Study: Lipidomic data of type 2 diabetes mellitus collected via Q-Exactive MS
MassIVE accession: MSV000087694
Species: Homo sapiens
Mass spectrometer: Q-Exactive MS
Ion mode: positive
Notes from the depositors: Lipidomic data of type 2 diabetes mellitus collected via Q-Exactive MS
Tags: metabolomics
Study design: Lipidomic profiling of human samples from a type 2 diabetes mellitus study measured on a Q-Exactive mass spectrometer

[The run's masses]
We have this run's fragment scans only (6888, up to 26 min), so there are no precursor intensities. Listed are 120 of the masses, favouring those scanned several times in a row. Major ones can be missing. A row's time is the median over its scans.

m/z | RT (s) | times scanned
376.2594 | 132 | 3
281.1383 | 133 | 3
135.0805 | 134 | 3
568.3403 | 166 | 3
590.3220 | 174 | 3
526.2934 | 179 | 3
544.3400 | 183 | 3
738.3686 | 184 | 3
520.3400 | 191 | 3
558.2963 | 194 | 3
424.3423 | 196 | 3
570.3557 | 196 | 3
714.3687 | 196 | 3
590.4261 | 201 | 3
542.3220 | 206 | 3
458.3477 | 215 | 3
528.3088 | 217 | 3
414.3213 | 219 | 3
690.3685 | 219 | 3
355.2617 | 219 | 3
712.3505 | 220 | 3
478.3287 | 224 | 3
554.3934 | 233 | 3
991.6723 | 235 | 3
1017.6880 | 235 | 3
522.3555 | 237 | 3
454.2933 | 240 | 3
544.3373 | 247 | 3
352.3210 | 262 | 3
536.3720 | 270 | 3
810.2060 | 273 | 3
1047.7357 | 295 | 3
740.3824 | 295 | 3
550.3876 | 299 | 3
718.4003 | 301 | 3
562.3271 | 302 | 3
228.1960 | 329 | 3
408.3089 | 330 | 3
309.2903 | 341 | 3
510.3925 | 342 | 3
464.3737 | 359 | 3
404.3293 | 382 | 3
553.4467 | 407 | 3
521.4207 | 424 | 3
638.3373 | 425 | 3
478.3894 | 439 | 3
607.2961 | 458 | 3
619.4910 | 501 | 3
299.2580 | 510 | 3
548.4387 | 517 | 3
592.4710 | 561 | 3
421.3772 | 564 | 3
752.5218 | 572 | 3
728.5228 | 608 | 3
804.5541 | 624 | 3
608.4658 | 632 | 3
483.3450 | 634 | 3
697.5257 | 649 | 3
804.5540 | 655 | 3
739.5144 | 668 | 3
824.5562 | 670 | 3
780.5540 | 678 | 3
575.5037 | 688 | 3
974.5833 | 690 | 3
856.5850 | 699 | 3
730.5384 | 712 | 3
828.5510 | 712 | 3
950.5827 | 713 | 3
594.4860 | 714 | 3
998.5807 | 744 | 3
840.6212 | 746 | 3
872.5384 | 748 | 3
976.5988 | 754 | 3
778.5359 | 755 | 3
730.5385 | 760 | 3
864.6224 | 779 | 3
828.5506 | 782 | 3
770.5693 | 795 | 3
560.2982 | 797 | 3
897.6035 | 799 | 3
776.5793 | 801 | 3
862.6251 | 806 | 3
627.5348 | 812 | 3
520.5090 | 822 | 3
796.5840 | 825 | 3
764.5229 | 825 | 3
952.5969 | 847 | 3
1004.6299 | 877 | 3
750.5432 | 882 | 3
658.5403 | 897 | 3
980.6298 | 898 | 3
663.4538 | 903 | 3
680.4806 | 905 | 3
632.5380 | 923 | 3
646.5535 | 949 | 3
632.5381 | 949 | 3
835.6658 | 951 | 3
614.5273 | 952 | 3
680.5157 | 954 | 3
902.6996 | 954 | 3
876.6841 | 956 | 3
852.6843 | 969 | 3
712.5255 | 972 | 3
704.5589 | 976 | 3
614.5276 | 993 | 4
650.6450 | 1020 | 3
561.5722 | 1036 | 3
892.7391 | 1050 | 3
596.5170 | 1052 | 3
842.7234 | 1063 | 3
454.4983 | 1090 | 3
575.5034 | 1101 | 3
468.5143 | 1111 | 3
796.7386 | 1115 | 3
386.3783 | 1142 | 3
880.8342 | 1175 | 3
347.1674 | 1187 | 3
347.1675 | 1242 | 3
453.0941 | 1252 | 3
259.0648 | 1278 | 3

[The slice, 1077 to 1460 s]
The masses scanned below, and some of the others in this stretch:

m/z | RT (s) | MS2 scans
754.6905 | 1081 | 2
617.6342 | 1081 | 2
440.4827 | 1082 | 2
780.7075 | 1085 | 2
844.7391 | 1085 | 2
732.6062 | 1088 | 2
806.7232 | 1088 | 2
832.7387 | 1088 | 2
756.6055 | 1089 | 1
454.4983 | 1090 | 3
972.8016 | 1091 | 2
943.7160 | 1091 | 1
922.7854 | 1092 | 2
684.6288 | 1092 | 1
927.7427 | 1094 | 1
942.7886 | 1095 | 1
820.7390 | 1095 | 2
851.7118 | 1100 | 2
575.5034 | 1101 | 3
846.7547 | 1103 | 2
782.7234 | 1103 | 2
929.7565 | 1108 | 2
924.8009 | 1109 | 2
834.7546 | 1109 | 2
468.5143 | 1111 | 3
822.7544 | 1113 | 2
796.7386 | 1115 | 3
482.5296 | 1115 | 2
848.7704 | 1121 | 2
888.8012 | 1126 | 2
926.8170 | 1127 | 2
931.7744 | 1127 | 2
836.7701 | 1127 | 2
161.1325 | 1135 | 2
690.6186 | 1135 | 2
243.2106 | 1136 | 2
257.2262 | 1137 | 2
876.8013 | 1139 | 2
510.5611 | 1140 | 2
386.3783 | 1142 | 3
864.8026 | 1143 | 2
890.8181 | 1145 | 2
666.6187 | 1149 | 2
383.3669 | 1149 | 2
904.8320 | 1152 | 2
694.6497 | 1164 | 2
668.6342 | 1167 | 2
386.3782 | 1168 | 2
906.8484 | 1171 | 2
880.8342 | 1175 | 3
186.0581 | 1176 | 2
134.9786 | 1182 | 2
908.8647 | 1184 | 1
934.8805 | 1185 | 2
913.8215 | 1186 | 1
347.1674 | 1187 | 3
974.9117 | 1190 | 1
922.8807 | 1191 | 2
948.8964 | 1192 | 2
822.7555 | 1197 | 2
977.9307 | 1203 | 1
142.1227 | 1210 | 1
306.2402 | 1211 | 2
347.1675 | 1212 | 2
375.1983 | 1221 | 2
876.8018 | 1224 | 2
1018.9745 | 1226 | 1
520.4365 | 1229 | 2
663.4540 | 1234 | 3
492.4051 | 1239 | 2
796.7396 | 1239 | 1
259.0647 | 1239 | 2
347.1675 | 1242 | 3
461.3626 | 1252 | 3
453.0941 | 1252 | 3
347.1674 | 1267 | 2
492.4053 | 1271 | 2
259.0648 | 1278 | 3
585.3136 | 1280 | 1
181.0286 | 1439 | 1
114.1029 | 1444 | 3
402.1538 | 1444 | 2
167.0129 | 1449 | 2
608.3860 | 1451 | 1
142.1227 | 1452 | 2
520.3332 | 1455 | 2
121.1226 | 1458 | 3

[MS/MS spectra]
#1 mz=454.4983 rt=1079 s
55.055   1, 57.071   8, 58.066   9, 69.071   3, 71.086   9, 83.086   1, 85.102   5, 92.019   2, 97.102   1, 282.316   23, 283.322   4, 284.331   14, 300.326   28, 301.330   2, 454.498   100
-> Composition C30H64NO+; not identified further.

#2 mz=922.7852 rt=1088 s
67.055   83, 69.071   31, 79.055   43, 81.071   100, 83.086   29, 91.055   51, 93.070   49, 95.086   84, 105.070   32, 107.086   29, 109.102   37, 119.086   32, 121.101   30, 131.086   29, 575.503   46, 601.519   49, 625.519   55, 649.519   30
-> [M+NH4]+ of TG 56:7, C59H100O6 (rule-based lipid annotation).
Fragment ions: 67.055: C5H7+ | 69.071: C5H9+ | 79.055: C6H7+ | 81.071: C6H9+ | 83.086: C6H11+ | 91.055: C7H7+ | 93.070: C7H9+ | 95.086: C7H11+ | 105.070: C8H9+ | 107.086: C8H11+ | 109.102: C8H13+ | 119.086: C9H11+ | 121.101: C9H13+ | 131.086: C10H11+

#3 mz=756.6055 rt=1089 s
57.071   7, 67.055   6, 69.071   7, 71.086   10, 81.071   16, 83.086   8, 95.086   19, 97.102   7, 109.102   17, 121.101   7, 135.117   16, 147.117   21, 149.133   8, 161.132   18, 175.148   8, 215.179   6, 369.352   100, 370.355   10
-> By mass alone: 149.133 C11H17+, 121.101 C9H13+, 109.102 C8H13+, 97.102 C7H13+, 95.086 C7H11+, 83.086 C6H11+, 81.071 C6H9+, 71.086 C5H11+, 69.071 C5H9+, 67.055 C5H7+. No formula scored well. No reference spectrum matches.

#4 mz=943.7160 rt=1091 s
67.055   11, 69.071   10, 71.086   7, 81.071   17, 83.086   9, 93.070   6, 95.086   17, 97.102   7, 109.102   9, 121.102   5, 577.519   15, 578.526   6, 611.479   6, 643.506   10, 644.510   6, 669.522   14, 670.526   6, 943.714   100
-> Appears at about the same time as scan 2, and the two masses fit one molecule, C59H100O6, as [M+NH4]+ there and [M+K]+ here. That would make the ion C59H100KO6+.
Fragment ions: 67.055: C5H7+ | 69.071: C5H9+ | 71.086: C5H11+ | 81.071: C6H9+ | 83.086: C6H11+ | 93.070: C7H9+ | 95.086: C7H11+ | 97.102: C7H13+ | 109.102: C8H13+ | 121.102: C9H13+ | 669.522: C41H74KO4+ | 943.714: C59H100KO6+ precursor

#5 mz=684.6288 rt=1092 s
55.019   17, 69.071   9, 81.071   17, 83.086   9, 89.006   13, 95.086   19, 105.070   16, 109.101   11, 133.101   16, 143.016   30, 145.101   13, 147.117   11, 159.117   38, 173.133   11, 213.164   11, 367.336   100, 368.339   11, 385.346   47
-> Likely formula C45H78O3 ([M+NH4]+, ion C45H82NO3+).

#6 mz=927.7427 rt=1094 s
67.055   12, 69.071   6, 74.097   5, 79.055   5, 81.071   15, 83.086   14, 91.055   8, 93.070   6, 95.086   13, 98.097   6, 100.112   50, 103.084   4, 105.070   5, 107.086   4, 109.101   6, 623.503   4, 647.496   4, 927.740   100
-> Elutes with scan 2, and together they fit one molecule, C59H100O6, as [M+NH4]+ there and [M+Na]+ here. So this ion is probably C59H100NaO6+.
Fragment ions: 67.055: C5H7+ | 69.071: C5H9+ | 79.055: C6H7+ | 81.071: C6H9+ | 83.086: C6H11+ | 91.055: C7H7+ | 93.070: C7H9+ | 95.086: C7H11+ | 105.070: C8H9+ | 107.086: C8H11+ | 109.101: C8H13+ | 623.503: C39H68NaO4+ | 927.740: C59H100NaO6+ precursor

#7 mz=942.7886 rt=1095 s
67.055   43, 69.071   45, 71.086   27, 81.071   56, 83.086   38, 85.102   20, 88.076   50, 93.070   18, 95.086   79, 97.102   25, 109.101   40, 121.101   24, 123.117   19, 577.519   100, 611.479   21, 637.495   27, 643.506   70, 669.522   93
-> By mass alone: 123.117 C9H15+, 121.101 C9H13+, 109.101 C8H13+, 97.102 C7H13+, 95.086 C7H11+, 93.070 C7H9+, 88.076 C4H10NO+, 85.102 C6H13+, 83.086 C6H11+, 81.071 C6H9+, 71.086 C5H11+, 69.071 C5H9+, 67.055 C5H7+. No formula scored well. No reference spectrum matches.

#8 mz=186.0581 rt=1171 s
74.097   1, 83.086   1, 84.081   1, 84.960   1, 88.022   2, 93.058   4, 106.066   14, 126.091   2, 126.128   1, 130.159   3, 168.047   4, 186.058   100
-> Ion formula probably C8H12NO2S+.
Fragment ions: 83.086: C6H11+ | 84.081: C5H10N+ | 88.022: C3H6NS+ (loss of C5H6O2) | 93.058: C6H7N+• | 106.066: C7H8N+ (loss of CH4O2S) | 126.091: C7H12NO+ (loss of COS) | 168.047: C8H10NOS+ (loss of H2O) | 186.058: C8H12NO2S+ precursor

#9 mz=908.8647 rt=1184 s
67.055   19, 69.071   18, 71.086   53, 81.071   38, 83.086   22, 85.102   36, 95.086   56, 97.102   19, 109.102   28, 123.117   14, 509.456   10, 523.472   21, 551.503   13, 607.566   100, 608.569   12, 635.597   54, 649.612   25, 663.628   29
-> Lipid: TG 54:0 (C57H110O6, [M+NH4]+). Only the total of carbons and double bonds is known.
Fragment ions: 67.055: C5H7+ | 69.071: C5H9+ | 71.086: C5H11+ | 81.071: C6H9+ | 83.086: C6H11+ | 85.102: C6H13+ | 95.086: C7H11+ | 97.102: C7H13+ | 109.102: C8H13+ | 123.117: C9H15+

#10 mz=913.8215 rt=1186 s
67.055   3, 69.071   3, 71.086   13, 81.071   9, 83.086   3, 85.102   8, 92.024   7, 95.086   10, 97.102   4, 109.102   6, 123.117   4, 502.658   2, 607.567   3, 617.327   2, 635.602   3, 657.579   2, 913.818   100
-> Elutes with scan 9, and together they fit one molecule, C57H110O6, as [M+NH4]+ there and [M+Na]+ here. The ion is then C57H110NaO6+.
Fragment ions: 67.055: C5H7+ | 69.071: C5H9+ | 71.086: C5H11+ | 81.071: C6H9+ | 83.086: C6H11+ | 85.102: C6H13+ | 95.086: C7H11+ | 97.102: C7H13+ | 109.102: C8H13+ | 123.117: C9H15+ | 635.602: C41H79O4+ | 913.818: C57H110NaO6+ precursor

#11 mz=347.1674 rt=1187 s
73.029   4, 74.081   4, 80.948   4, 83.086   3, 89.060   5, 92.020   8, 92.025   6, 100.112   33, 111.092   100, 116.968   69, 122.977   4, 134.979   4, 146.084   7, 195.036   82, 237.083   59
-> By mass alone: 111.092 C6H11N2+, 100.112 C6H14N+, 92.025 C4H2N3+, 89.060 C4H9O2+. No formula scored well. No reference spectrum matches.

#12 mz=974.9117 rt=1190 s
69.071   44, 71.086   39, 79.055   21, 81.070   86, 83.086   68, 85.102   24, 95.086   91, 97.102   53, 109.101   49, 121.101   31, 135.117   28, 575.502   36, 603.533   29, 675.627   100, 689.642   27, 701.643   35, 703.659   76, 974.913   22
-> Composition C62H120NO6+; not identified further. Likely class: Glycerolipids.
Fragment ions: 69.071: C5H9+ | 71.086: C5H11+ | 79.055: C6H7+ | 81.070: C6H9+ | 83.086: C6H11+ | 85.102: C6H13+ | 95.086: C7H11+ | 97.102: C7H13+ | 109.101: C8H13+ | 121.101: C9H13+ | 135.117: C10H15+ | 974.913: C62H120NO6+ precursor

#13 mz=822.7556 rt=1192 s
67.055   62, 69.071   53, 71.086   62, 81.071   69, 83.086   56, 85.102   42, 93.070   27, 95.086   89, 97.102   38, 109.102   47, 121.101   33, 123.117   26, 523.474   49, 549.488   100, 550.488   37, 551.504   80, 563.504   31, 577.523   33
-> Composition C51H100NO6+; not identified further.
Fragment ions: 67.055: C5H7+ | 69.071: C5H9+ | 71.086: C5H11+ | 81.071: C6H9+ | 83.086: C6H11+ | 85.102: C6H13+ | 93.070: C7H9+ | 95.086: C7H11+ | 97.102: C7H13+ | 109.102: C8H13+ | 121.101: C9H13+ | 123.117: C9H15+ | 523.474: C33H63O4+ | 551.504: C35H67O4+ | 563.504: C36H67O4+

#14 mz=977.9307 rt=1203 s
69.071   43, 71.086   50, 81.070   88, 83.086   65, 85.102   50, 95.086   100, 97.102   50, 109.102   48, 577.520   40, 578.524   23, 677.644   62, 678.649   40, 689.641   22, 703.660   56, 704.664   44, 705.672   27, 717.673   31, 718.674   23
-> Composition C62H122NO6+; not identified further. Likely class: Glycerolipids. What was isolated is the M+1 isotope of that ion.

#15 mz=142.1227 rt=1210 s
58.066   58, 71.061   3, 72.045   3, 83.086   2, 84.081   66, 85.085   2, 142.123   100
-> Likely formula C8H15NO ([M+H]+, ion C8H16NO+).
Fragment ions: 58.066: C3H8N+ (loss of C5H8O) | 72.045: C3H6NO+ (loss of C5H10) | 84.081: C5H10N+ (loss of C3H6O) | 142.123: C8H16NO+ precursor

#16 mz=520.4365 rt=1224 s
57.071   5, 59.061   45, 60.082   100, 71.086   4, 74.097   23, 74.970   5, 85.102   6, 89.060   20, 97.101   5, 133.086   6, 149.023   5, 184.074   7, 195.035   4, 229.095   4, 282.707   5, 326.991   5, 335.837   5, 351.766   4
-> Ion formula probably C32H58NO4+. This spectrum alone may not be enough to confirm it.
Fragment ions: 57.071: C4H9+ | 71.086: C5H11+ | 85.102: C6H13+ | 97.101: C7H13+ | 149.023: C8H5O3+

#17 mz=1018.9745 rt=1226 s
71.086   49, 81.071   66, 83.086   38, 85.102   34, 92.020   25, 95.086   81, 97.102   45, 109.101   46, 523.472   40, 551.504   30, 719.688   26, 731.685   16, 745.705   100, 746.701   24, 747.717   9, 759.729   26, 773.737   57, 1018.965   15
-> Composition C65H128NO6+; not identified further. Likely class: Glycerolipids.
Fragment ions: 71.086: C5H11+ | 81.071: C6H9+ | 83.086: C6H11+ | 85.102: C6H13+ | 95.086: C7H11+ | 97.102: C7H13+ | 109.101: C8H13+ | 1018.965: C65H128NO6+ precursor

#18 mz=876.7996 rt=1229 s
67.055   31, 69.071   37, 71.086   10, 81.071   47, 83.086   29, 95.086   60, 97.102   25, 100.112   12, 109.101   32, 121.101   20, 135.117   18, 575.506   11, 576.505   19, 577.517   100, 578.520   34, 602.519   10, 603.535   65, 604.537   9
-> Composition C55H106NO6+; not identified further. Likely class: Glycerolipids.
Fragment ions: 67.055: C5H7+ | 69.071: C5H9+ | 71.086: C5H11+ | 81.071: C6H9+ | 83.086: C6H11+ | 95.086: C7H11+ | 97.102: C7H13+ | 109.101: C8H13+ | 121.101: C9H13+ | 135.117: C10H15+ | 575.506: C37H67O4+ | 603.535: C39H71O4+

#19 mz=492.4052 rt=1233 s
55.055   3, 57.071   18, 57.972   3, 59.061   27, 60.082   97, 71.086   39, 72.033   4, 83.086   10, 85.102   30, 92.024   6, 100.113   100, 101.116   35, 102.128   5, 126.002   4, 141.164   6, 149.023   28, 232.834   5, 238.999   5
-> Ion formula probably C30H54NO4+. This spectrum alone may not be enough to confirm it.
Fragment ions: 57.071: C4H9+ | 71.086: C5H11+ | 83.086: C6H11+ | 85.102: C6H13+ | 141.164: C10H21+ | 149.023: C8H5O3+

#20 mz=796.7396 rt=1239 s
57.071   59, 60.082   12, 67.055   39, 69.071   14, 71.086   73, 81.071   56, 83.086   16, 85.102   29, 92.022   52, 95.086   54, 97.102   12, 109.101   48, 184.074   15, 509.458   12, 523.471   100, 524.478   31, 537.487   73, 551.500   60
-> Composition C49H98NO6+; not identified further.
Fragment ions: 57.071: C4H9+ | 67.055: C5H7+ | 69.071: C5H9+ | 71.086: C5H11+ | 81.071: C6H9+ | 83.086: C6H11+ | 85.102: C6H13+ | 95.086: C7H11+ | 97.102: C7H13+ | 109.101: C8H13+ | 509.458: C32H61O4+

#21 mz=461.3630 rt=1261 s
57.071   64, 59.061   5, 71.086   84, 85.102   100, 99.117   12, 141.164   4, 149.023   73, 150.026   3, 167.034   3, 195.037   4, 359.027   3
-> [M+H]+ of C29H48O4; a weak lead is CC(C)CCCCCCCCOC(=O)c1ccccc1C(=O)OCCCCCCCC(C)C or something close to it. Likely class: Benzene and substituted derivatives.
Fragment ions: 57.071: C4H9+ | 71.086: C5H11+ | 85.102: C6H13+ | 99.117: C7H15+ | 149.023: C8H5O3+
Possible structures for C29H48O4 [M+H]+ (probability): CC(C)CCCCCCCCOC(=O)c1ccccc1C(=O)OCCCCCCCC(C)C, p=0.16 | 1-O-decyl 2-O-undecyl benzene-1,2-dicarboxylate, CCCCCCCCCCCOC(=O)c1ccccc1C(=O)OCCCCCCCCCC, p=0.08 | CC(C)CCCCCCCCCCOC(=O)c1ccccc1C(=O)OCCCCCC(C)C, p=0.05 | 1-O-decyl 2-O-(9-methyldecyl) benzene-1,2-dicarboxylate, CCCCCCCCCCOC(=O)c1ccccc1C(=O)OCCCCCCCCC(C)C, p=0.04 | 2-O-(8-methylnonyl) 1-O-undecyl benzene-1,2-dicarboxylate, CCCCCCCCCCCOC(=O)c1ccccc1C(=O)OCCCCCCCC(C)C, p=0.03 | other, p=0.64

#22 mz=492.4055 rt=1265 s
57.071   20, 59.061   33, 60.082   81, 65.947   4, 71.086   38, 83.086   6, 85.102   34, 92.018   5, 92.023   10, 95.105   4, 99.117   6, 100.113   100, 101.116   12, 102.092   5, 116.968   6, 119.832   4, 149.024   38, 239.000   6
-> Ion formula probably C30H54NO4+. This spectrum alone may not be enough to confirm it.
Fragment ions: 57.071: C4H9+ | 71.086: C5H11+ | 83.086: C6H11+ | 85.102: C6H13+ | 99.117: C7H15+ | 149.024: C8H5O3+

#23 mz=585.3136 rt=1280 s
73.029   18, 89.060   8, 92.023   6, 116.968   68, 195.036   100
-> By mass alone: 89.060 C4H9O2+, 73.029 C3H5O2+. No formula scored well. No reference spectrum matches.

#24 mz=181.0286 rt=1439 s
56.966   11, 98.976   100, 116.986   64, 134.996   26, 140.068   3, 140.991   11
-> Reads as inorganic or metal-containing ion.

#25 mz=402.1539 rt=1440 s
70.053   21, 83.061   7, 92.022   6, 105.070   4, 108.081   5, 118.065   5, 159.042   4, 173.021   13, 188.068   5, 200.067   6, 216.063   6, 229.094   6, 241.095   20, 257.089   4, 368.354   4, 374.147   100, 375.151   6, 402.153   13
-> By mass alone: 118.065 C8H8N+, 83.061 C4H7N2+. Tentative formulas, best first: C15H22ClN9NaO+ 0.40. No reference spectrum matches.

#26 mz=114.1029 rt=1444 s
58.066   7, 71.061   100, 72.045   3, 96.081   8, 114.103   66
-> Likely formula C5H11N3 ([M+H]+, ion C5H12N3+).
Fragment ions: 58.066: C3H8N+ (loss of C2H4N2) | 71.061: C3H7N2+ (loss of C2H5N) | 114.103: C5H12N3+ precursor

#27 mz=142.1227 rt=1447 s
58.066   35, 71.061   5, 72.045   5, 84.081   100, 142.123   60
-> Likely formula C8H15NO ([M+H]+, ion C8H16NO+).
Fragment ions: 58.066: C3H8N+ (loss of C5H8O) | 72.045: C3H6NO+ (loss of C5H10) | 84.081: C5H10N+ (loss of C3H6O) | 142.123: C8H16NO+ precursor

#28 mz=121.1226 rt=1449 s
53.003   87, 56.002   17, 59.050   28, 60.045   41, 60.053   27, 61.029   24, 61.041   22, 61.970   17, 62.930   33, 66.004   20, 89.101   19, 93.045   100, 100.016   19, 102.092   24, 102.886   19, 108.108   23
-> No formula scored well. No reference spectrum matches.

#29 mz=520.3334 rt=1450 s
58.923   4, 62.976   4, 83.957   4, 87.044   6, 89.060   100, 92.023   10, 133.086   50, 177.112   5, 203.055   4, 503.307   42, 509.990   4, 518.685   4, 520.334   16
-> Tentatively undecaethylene glycol, OCCOCCOCCOCCOCCOCCOCCOCCOCCOCCOCCO (C22H46O12, [M+NH4]+). Likely class: Organooxygen compounds.
Fragment ions: 87.044: C4H7O2+ | 89.060: C4H9O2+ | 133.086: C6H13O3+ | 177.112: C8H17O4+ | 503.307: C22H47O12+ (loss of NH3) | 520.334: C22H50NO12+ precursor
Possible structures for C22H46O12 [M+NH4]+ (probability): undecaethylene glycol, OCCOCCOCCOCCOCCOCCOCCOCCOCCOCCOCCO, p=0.61 | other, p=0.39

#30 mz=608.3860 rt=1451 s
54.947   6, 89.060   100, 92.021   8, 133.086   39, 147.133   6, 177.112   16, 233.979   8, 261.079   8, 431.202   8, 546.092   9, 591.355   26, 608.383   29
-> [M+NH4]+ of C26H54O14; probably HO-PEG13-OH, OCCOCCOCCOCCOCCOCCOCCOCCOCCOCCOCCOCCOCCO or a near isomer.
Fragment ions: 89.060: C4H9O2+ | 133.086: C6H13O3+ | 177.112: C8H17O4+ | 608.383: C26H58NO14+ precursor
Possible structures for C26H54O14 [M+NH4]+ (probability): HO-PEG13-OH, OCCOCCOCCOCCOCCOCCOCCOCCOCCOCCOCCOCCOCCO, p=0.48 | other, p=0.52

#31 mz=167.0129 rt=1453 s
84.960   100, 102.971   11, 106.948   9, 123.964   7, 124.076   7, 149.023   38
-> Reads as inorganic or metal-containing ion.

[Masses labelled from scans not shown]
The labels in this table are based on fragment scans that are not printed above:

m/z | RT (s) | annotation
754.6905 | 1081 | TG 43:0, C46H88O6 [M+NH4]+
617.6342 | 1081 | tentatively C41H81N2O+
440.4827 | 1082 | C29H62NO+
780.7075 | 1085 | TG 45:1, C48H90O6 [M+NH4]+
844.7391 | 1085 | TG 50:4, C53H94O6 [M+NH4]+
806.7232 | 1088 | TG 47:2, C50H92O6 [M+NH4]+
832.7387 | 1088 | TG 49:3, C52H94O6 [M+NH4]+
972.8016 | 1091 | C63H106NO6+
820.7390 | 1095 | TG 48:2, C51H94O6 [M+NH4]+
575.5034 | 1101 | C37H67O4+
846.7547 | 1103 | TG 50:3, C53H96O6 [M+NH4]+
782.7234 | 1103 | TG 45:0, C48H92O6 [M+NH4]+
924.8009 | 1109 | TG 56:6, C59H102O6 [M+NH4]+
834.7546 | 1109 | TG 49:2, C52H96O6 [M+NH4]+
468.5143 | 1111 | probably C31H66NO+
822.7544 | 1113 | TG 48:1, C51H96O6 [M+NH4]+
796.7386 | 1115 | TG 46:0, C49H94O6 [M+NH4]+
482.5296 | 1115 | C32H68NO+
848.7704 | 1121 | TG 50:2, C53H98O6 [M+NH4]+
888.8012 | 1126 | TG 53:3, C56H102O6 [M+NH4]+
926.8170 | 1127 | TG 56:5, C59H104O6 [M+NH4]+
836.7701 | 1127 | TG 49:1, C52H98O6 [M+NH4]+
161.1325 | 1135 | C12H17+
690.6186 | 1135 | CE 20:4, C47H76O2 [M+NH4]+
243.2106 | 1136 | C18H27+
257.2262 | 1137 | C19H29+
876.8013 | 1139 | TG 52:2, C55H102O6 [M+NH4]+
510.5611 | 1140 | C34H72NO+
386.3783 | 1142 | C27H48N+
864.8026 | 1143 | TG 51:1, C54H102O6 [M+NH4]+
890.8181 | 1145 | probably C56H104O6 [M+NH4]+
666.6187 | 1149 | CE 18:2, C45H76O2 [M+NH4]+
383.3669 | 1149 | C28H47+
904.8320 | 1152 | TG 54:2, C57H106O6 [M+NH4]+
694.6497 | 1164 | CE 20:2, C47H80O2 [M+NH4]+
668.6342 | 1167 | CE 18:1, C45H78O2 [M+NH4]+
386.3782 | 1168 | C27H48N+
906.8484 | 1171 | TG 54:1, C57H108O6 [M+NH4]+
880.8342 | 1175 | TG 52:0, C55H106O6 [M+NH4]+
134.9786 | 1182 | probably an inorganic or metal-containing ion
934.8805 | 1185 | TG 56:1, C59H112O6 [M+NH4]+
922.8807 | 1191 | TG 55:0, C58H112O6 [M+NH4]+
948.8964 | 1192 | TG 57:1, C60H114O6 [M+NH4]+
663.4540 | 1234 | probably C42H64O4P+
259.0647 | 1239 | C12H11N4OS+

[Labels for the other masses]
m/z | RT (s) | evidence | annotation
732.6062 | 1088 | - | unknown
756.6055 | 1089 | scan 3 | unknown
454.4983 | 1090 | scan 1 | probably C30H64NO+
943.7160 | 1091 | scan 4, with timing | probably [M+K]+ of the molecule that gives 922.7854 (TG 56:7)
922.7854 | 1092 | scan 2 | TG 56:7, C59H100O6 [M+NH4]+
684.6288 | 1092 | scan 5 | probably C45H78O3 [M+NH4]+
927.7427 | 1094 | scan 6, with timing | probably [M+Na]+ of the molecule that gives 922.7854 (TG 56:7)
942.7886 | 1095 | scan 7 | unknown
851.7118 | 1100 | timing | probably [M+Na]+ of the molecule that gives 846.7547 (TG 50:3)
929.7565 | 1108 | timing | probably [M+Na]+ of the molecule that gives 924.8009 (TG 56:6)
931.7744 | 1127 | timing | probably [M+Na]+ of the molecule that gives 926.8170 (TG 56:5)
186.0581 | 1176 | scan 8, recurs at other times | tentatively C8H12NO2S+ (perhaps background, or a peak's tail)
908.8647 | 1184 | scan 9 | TG 54:0, C57H110O6 [M+NH4]+
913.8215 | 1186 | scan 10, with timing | probably [M+Na]+ of the molecule that gives 908.8647 (TG 54:0)
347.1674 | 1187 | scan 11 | unknown
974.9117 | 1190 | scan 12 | C62H120NO6+
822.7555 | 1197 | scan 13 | C51H100NO6+
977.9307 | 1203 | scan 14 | perhaps an isotope peak of C62H122NO6+
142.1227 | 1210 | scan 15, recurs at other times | probably C8H15NO [M+H]+ (perhaps background, or a peak's tail)
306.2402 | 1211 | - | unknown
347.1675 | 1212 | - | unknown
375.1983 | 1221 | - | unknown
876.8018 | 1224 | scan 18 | C55H106NO6+
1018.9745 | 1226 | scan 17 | C65H128NO6+
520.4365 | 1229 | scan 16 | tentatively C32H58NO4+
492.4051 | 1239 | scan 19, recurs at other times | tentatively C30H54NO4+ (perhaps background, or a peak's tail)
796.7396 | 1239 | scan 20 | C49H98NO6+
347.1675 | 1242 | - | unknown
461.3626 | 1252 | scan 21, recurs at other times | tentatively CC(C)CCCCCCCCOC(=O)c1ccccc1C(=O)OCCCCCCCC(C)C or an isomer, C29H48O4 [M+H]+, usually a lab contaminant (perhaps background, or a peak's tail)
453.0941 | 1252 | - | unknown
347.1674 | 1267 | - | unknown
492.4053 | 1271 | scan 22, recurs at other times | tentatively C30H54NO4+ (perhaps background, or a peak's tail)
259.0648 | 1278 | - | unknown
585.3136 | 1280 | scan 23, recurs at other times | unknown (perhaps background, or a peak's tail)
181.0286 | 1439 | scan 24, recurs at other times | probably an inorganic or metal-containing ion (perhaps background, or a peak's tail)
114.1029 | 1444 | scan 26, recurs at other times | probably C5H11N3 [M+H]+ (perhaps background, or a peak's tail)
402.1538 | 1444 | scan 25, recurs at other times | unknown (perhaps background, or a peak's tail)
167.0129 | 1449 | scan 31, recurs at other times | probably an inorganic or metal-containing ion (perhaps background, or a peak's tail)
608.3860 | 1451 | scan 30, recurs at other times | likely HO-PEG13-OH or an isomer, C26H54O14 [M+NH4]+, usually a lab contaminant (perhaps background, or a peak's tail)
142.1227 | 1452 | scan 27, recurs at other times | probably C8H15NO [M+H]+ (perhaps background, or a peak's tail)
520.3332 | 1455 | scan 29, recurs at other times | tentatively undecaethylene glycol, C22H46O12 [M+NH4]+, usually a lab contaminant (perhaps background, or a peak's tail)
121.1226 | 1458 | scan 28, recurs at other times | unknown (perhaps background, or a peak's tail)

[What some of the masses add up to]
- At 1092 s, 3 masses probably come from one molecule, TG 56:7 (C59H100O6): 922.7854 [M+NH4]+, 927.7427 [M+Na]+ and 943.7160 [M+K]+.
- At 1103 s, 2 masses probably come from one molecule, TG 50:3 (C53H96O6): 846.7547 [M+NH4]+ and 851.7118 [M+Na]+.
- At 1109 s, 2 masses probably come from one molecule, TG 56:6 (C59H102O6): 924.8009 [M+NH4]+ and 929.7565 [M+Na]+.
- At 1127 s, 2 masses probably come from one molecule, TG 56:5 (C59H104O6): 926.8170 [M+NH4]+ and 931.7744 [M+Na]+.
- At 1184 s, 2 masses probably come from one molecule, TG 54:0 (C57H110O6): 908.8647 [M+NH4]+ and 913.8215 [M+Na]+.